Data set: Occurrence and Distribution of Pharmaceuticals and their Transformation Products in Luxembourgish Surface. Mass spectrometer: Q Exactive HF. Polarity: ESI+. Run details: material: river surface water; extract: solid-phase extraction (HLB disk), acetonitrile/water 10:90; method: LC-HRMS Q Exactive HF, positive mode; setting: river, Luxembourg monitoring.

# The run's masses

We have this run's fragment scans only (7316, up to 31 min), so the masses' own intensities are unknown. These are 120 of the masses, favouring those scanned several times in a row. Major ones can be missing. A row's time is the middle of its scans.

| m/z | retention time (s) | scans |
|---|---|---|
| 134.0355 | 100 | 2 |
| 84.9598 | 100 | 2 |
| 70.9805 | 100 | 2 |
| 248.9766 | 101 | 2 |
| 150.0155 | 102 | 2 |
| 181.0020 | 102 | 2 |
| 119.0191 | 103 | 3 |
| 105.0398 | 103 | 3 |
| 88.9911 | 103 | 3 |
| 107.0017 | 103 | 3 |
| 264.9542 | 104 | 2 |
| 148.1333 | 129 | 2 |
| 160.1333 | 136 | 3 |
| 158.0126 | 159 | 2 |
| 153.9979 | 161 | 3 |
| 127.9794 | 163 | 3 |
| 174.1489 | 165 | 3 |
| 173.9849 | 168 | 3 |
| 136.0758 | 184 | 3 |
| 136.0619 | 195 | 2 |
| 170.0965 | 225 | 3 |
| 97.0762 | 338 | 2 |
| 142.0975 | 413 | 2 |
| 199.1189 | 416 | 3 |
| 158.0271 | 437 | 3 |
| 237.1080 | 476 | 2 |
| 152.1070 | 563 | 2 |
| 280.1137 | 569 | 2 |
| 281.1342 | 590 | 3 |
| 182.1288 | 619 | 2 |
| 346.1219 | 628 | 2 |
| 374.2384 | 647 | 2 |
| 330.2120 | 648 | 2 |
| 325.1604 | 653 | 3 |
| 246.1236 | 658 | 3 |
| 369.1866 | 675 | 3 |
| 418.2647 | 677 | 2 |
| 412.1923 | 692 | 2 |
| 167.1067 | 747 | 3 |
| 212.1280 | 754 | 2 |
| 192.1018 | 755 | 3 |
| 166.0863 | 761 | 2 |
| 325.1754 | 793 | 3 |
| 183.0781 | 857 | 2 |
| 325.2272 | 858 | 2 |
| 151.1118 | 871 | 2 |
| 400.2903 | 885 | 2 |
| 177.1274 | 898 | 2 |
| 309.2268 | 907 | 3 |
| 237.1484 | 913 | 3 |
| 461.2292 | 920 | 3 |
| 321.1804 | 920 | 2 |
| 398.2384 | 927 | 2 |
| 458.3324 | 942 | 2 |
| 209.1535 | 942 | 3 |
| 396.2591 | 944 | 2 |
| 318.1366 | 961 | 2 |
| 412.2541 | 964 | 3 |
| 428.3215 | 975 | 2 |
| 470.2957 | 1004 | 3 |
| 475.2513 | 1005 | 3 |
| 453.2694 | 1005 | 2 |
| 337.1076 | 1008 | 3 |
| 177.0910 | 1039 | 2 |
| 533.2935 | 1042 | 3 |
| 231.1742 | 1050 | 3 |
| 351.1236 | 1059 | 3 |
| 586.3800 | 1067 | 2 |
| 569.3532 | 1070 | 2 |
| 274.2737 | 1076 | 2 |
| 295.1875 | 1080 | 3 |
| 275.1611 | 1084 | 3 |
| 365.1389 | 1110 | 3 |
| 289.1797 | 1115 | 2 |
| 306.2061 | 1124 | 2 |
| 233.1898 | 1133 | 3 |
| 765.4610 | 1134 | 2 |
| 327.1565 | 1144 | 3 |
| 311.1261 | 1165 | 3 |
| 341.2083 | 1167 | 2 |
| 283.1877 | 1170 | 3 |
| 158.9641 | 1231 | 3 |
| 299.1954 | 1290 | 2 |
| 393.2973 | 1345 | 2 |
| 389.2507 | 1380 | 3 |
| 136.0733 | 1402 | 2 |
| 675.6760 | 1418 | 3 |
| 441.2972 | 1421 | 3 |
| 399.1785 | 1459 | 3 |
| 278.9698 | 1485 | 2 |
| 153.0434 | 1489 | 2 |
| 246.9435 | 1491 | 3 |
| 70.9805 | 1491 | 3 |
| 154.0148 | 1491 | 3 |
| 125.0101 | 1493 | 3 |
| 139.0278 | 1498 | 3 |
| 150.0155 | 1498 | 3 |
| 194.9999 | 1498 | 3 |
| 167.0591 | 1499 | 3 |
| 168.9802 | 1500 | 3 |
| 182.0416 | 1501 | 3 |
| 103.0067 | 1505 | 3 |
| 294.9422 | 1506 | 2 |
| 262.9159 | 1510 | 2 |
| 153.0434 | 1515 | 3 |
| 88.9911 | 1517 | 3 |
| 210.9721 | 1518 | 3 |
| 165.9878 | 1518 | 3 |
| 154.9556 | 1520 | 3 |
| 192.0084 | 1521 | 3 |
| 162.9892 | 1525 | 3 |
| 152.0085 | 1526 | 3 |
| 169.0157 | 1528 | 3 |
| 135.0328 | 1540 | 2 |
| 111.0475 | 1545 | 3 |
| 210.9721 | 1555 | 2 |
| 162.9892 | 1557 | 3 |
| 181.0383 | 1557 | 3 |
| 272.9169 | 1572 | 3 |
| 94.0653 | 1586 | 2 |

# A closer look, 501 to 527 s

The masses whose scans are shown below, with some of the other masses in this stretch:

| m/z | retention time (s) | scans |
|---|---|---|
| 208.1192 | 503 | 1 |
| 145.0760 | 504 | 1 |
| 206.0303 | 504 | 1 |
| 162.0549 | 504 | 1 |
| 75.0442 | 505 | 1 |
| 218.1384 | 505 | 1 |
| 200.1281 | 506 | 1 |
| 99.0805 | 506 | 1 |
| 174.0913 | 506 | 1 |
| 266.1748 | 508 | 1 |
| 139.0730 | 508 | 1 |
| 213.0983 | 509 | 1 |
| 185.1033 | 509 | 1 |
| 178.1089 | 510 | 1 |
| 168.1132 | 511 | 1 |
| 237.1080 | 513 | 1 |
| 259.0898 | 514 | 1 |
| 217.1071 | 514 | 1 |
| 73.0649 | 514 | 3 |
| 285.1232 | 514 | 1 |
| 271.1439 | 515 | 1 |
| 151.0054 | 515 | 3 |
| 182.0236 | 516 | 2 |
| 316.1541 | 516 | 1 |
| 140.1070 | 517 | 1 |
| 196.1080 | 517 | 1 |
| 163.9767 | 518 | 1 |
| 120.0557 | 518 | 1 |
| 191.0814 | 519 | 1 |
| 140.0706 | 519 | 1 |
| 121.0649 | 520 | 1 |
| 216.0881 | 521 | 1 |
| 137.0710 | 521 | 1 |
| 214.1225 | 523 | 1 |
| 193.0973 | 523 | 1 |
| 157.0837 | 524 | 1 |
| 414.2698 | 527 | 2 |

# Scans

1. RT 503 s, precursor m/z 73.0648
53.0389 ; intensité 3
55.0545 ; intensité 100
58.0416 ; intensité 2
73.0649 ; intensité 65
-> Ion C4H9O+, likely [M+H]+ of C4H8O; structure open. Confidence 0.95. Likely class: Organooxygen compounds.
Peaks:
55.0545: C4H7+ (H2O lost)
73.0649: C4H9O+ precursor
Chance of each structure for C4H8O [M+H]+:
Butanone, CCC(C)=O: 47%
2-methylpropanal, CC(C)C=O: 11%
something else: 42%

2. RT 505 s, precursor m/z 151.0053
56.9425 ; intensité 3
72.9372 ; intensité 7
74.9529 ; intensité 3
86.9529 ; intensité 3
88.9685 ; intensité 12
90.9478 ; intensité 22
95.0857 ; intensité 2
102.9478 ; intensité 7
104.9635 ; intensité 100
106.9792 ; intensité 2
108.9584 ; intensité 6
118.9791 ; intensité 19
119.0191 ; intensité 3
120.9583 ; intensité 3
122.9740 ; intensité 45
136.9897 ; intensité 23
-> Likely inorganic or metal-containing ion. Confidence 0.80.

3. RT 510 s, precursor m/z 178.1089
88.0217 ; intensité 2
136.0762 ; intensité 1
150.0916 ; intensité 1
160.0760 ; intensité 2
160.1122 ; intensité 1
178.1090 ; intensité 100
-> Ion formula probably C8H12N5+.

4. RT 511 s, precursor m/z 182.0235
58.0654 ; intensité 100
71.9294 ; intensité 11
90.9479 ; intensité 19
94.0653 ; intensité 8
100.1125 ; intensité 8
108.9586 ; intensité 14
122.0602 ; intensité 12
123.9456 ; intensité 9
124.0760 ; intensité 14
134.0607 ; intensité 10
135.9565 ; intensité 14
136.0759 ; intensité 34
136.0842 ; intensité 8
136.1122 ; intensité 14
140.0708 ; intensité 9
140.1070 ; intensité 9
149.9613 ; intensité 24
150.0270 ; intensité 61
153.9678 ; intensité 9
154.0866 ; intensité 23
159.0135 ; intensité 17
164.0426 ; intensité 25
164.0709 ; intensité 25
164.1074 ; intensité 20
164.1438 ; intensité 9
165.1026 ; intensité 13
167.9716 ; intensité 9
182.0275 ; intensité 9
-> Reads as iron adduct ion (FeC4H14O4+). A better scan would help confirm this. Confidence 0.87.

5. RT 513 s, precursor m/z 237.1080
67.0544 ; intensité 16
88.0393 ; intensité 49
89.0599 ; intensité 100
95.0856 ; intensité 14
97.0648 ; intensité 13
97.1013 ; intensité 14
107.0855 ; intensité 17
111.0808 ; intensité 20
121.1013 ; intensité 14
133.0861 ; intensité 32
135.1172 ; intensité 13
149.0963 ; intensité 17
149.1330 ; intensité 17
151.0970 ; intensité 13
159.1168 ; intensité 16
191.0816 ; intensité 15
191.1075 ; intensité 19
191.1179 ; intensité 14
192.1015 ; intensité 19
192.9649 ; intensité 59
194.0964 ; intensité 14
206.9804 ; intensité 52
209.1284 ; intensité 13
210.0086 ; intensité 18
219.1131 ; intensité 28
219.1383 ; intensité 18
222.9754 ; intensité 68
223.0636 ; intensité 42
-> By mass alone: 149.1330 C11H17+, 133.0861 C6H13O3+, 121.1013 C9H13+, 107.0855 C8H11+, 97.1013 C7H13+, 97.0648 C6H9O+, 95.0856 C7H11+, 89.0599 C4H9O2+, 88.0393 C3H6NO2+, 67.0544 C5H7+. Commonly read as 133.0861 (polyethylene glycol unit), 89.0599 (polyethylene glycol unit), though other structures fit.

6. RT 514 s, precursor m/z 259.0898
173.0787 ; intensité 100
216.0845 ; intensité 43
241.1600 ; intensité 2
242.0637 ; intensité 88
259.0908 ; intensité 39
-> Ion formula probably C8H16N2NaO6+. Confidence 0.63.
Peaks:
173.0787: C6H14NaO4+ (C2H2N2O2 lost)
216.0845: C7H15NNaO5+ (HNCO lost)
242.0637: C8H13NNaO6+ (NH3 lost)
259.0908: C8H16N2NaO6+ precursor

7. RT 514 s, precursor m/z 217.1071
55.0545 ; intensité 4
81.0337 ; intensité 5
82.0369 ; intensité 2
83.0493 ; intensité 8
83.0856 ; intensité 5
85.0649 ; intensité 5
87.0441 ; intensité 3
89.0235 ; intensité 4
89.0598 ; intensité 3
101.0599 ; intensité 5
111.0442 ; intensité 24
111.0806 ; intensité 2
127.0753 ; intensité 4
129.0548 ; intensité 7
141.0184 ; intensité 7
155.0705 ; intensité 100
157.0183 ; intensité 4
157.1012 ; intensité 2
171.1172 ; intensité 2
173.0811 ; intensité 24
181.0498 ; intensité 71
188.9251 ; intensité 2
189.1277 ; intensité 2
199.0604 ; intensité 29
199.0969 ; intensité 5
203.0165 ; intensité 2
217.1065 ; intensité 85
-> By mass alone: 155.0705 C8H11O3+, 129.0548 C6H9O3+, 111.0442 C6H7O2+, 101.0599 C5H9O2+, 85.0649 C5H9O+, 83.0856 C6H11+, 83.0493 C5H7O+, 81.0337 C5H5O+.

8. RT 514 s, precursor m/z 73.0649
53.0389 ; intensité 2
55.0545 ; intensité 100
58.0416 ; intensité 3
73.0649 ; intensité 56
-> Ion C4H9O+, likely [M+H]+ of C4H8O; structure open. Confidence 0.95. Likely class: Organooxygen compounds.
Peaks:
55.0545: C4H7+ (H2O lost)
73.0649: C4H9O+ precursor
Chance of each structure for C4H8O [M+H]+:
Butanone, CCC(C)=O: 47%
2-methylpropanal, CC(C)C=O: 11%
something else: 42%

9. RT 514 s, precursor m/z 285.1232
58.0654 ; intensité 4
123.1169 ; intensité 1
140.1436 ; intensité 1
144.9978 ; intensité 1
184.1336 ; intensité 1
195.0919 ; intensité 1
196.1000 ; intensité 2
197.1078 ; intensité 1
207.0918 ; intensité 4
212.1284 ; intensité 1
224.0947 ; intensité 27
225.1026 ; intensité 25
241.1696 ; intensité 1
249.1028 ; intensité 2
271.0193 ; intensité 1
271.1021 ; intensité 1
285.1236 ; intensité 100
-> Ion C16H17N2O3+, likely [M+H]+ of C16H16N2O3; structure open. Confidence 0.81.
Peaks:
58.0654: C3H8N+
197.1078: C13H13N2+ (C3H4O3 lost)
207.0918: C14H11N2+ (C2H6O3 lost)
224.0947: C14H12N2O+•
225.1026: C14H13N2O+ (C2H4O2 lost)
249.1028: C16H13N2O+ (2 H2O lost)
285.1236: C16H17N2O3+ precursor
Chance of each structure for C16H16N2O3 [M+H]+:
5-(9H-pyrido[3,4-b]indol-1-yl)pent-4-ene-1,2,3-triol, OCC(O)C(O)C=Cc1nccc2c1[nH]c1ccccc12: 46%
something else: 54%

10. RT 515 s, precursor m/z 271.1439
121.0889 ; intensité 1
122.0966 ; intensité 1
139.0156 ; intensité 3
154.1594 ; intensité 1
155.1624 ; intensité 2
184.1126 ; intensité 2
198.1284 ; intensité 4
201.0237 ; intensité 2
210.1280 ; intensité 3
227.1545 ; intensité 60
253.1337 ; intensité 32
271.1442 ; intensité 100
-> Ion C16H19N2O2+, likely [M+H]+ of C16H18N2O2; structure open. Confidence 0.97.
Peaks:
198.1284: C14H16N+ (C2H3NO2 lost)
210.1280: C15H16N+ (CH3NO2 lost)
227.1545: C15H19N2+ (CO2 lost)
253.1337: C16H17N2O+ (H2O lost)
271.1442: C16H19N2O2+ precursor

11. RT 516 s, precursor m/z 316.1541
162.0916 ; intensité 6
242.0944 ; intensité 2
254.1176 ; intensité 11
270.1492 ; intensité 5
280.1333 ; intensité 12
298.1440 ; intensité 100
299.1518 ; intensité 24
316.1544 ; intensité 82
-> Ion C18H22NO4+, likely [M+H]+ of C18H21NO4; structure open. Confidence 0.95.
Peaks:
162.0916: C10H12NO+
254.1176: C16H16NO2+ (C2H6O2 lost)
270.1492: C17H20NO2+ (CH2O2 lost)
280.1333: C18H18NO2+ (2 H2O lost)
298.1440: C18H20NO3+ (H2O lost)
299.1518: C18H21NO3+•
316.1544: C18H22NO4+ precursor
Chance of each structure for C18H21NO4 [M+H]+:
Codeine-N-oxide, COc1ccc2c3c1OC1C(O)C=CC4C(C2)[N+](C)([O-])CCC341: 27%
Cc1ccc2c3c1OC1C(=O)CCC4(O)C(C2)[N+](C)([O-])CCC314: 17%
something else: 56%

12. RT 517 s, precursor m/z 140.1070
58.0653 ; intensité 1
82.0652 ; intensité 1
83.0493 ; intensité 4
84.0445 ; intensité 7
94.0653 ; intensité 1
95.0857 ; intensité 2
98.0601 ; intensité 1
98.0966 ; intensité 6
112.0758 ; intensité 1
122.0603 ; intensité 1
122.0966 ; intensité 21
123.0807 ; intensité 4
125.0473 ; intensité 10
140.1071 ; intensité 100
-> Ion C8H14NO+, likely [M+H]+ of C8H13NO; structure open. Confidence 0.95.
Peaks:
58.0653: C3H8N+ (C5H6O lost)
83.0493: C5H7O+ (C3H7N lost)
84.0445: C4H6NO+ (C4H8 lost)
95.0857: C7H11+ (CH3NO lost)
98.0966: C6H12N+ (C2H2O lost)
112.0758: C6H10NO+ (C2H4 lost)
122.0966: C8H12N+ (H2O lost)
123.0807: C8H11O+ (NH3 lost)
140.1071: C8H14NO+ precursor
Chance of each structure for C8H13NO [M+H]+:
5-imino-3,3-dimethylcyclohexan-1-one, CC1(C)CC(=N)CC(=O)C1: 21%
CC1=CC(=O)CC(C)(C)N1 (in silico): 3%
something else: 76%

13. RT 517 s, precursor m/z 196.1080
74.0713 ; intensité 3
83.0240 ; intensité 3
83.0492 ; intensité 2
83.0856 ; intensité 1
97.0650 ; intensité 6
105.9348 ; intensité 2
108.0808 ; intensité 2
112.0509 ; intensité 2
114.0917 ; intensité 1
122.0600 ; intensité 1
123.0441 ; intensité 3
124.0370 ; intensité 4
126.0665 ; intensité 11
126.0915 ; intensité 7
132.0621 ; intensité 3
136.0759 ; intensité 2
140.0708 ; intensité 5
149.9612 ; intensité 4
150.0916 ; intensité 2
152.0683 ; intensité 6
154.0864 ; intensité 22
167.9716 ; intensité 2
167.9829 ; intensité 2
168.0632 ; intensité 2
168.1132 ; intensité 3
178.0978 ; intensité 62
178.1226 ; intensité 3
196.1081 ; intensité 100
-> The ion is C9H14N3O2+. Confidence 0.99.
Peaks:
83.0240: C3H3N2O+
97.0650: C6H9O+ (C3H5N3O lost)
123.0441: C7H7O2+ (C2H7N3 lost)
126.0665: C5H8N3O+ (C4H6O lost)
126.0915: C7H12NO+ (C2H2N2O lost)
140.0708: C7H10NO2+ (C2H4N2 lost)
154.0864: C8H12NO2+ (CH2N2 lost)
168.1132: C8H14N3O+ (CO lost)
178.0978: C9H12N3O+ (H2O lost)
196.1081: C9H14N3O2+ precursor

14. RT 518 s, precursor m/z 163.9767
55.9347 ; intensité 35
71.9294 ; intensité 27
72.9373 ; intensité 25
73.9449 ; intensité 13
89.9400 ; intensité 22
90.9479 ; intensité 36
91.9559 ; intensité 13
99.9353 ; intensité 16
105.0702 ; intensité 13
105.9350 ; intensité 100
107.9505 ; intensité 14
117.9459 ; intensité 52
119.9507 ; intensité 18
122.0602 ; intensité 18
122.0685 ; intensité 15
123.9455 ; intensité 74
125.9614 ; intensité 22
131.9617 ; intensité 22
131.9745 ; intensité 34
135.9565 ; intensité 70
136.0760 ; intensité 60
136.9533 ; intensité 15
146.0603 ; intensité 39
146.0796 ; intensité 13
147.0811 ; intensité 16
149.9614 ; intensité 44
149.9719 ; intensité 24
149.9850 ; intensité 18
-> Likely inorganic or metal-containing ion. Confidence 0.80.

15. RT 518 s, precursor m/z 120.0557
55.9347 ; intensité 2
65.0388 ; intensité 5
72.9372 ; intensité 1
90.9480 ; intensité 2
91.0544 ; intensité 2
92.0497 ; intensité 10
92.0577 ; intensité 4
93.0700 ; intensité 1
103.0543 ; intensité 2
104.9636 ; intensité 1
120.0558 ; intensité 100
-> The ion is C6H6N3+.

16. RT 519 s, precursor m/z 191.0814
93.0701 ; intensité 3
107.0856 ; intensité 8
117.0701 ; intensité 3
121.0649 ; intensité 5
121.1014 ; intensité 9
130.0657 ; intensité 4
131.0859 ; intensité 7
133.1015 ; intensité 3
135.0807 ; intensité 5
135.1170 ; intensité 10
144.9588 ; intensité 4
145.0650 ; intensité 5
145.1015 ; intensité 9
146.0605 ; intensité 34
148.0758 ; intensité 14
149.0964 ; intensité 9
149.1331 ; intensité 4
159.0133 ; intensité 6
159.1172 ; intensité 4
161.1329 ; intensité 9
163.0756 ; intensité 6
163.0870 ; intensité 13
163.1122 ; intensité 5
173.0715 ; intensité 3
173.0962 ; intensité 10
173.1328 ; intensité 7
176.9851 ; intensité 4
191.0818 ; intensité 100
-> Mass differences fit CO to 163.0870, HNCO to 148.0758, CH3NO to 146.0605. Tentative formulas, best first: C10H11N2O2+, score 0.74. Top candidate: [M+H]+ of C10H10N2O2. Under C10H11N2O2+: assigned ions: 173.0715 C10H9N2O+, 163.0870 C9H11N2O+, 148.0758 C9H10NO+, 146.0605 C9H8NO+, 135.0807 C9H11O+, 130.0657 C9H8N+, 121.0649 C8H9O+, 117.0701 C9H9+, 107.0856 C8H11+, 93.0701 C7H9+.

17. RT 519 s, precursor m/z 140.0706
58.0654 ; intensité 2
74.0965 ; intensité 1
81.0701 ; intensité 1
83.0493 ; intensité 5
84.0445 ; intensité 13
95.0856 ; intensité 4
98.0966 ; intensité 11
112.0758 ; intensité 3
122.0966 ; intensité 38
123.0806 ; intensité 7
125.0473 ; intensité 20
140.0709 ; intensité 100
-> Ion C7H10NO2+, likely [M+H]+ of C7H9NO2; structure open.

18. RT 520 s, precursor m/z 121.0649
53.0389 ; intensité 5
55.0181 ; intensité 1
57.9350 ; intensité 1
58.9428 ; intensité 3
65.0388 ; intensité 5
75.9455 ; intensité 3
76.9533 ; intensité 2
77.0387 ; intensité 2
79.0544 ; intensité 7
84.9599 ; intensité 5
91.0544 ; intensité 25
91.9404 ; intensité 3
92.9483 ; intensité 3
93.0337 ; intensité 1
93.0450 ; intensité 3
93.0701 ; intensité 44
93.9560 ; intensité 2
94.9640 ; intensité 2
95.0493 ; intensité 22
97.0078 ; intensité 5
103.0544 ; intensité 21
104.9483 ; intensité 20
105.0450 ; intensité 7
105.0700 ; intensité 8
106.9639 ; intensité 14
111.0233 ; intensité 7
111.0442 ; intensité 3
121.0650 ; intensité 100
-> The ion is C8H9O+. Confidence 1.00.
Peaks:
53.0389: C4H5+ (C4H4O lost)
65.0388: C5H5+ (C3H4O lost)
77.0387: C6H5+ (C2H4O lost)
79.0544: C6H7+ (C2H2O lost)
91.0544: C7H7+ (CH2O lost)
93.0701: C7H9+ (CO lost)
95.0493: C6H7O+ (C2H2 lost)
103.0544: C8H7+ (H2O lost)
121.0650: C8H9O+ precursor

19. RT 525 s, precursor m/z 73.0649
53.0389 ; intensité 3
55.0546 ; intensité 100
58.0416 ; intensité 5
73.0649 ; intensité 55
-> Ion C4H9O+, likely [M+H]+ of C4H8O; structure open. Confidence 0.95. Likely class: Organooxygen compounds.
Peaks:
55.0546: C4H7+ (H2O lost)
73.0649: C4H9O+ precursor
Chance of each structure for C4H8O [M+H]+:
Butanone, CCC(C)=O: 47%
2-methylpropanal, CC(C)C=O: 11%
something else: 42%

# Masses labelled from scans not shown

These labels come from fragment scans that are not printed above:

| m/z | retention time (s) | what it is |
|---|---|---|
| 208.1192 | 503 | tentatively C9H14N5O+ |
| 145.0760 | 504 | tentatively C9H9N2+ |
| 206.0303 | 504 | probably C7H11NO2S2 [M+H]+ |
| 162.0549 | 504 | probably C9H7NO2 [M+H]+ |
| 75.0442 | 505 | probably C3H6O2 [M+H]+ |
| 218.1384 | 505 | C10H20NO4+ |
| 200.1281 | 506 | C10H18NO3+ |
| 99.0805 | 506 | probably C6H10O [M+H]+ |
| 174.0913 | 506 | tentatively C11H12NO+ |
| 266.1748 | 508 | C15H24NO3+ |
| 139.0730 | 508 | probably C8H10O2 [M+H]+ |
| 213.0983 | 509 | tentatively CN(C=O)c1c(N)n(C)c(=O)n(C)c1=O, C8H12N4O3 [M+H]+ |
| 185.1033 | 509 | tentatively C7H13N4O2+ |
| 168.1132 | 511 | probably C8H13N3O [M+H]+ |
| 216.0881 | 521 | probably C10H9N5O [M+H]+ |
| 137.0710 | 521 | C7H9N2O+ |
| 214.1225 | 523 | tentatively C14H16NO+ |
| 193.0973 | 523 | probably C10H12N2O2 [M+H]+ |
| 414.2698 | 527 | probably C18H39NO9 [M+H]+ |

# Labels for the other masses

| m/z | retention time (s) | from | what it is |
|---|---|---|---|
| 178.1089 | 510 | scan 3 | tentatively C8H12N5+ |
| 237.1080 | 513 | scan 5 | unlabelled |
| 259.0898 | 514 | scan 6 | tentatively C8H16N2NaO6+ |
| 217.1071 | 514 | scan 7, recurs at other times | unlabelled (perhaps background, or a peak's tail) |
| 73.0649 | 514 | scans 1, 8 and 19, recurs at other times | probably C4H8O [M+H]+ (perhaps background, or a peak's tail) |
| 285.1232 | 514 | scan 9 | probably C16H16N2O3 [M+H]+ |
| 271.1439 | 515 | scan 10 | probably C16H18N2O2 [M+H]+ |
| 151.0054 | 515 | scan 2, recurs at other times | probably an inorganic or metal-containing ion (perhaps background, or a peak's tail) |
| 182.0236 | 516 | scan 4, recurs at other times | probably an iron adduct ion (perhaps background, or a peak's tail) |
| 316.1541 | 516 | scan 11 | probably C18H21NO4 [M+H]+ |
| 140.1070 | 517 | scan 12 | probably C8H13NO [M+H]+ |
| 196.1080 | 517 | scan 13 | C9H14N3O2+ |
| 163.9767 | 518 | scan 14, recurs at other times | probably an inorganic or metal-containing ion (perhaps background, or a peak's tail) |
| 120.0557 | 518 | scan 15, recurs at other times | probably C6H6N3+ (perhaps background, or a peak's tail) |
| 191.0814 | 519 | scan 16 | unlabelled |
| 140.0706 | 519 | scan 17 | probably C7H9NO2 [M+H]+ |
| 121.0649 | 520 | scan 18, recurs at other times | C8H9O+ (perhaps background, or a peak's tail) |
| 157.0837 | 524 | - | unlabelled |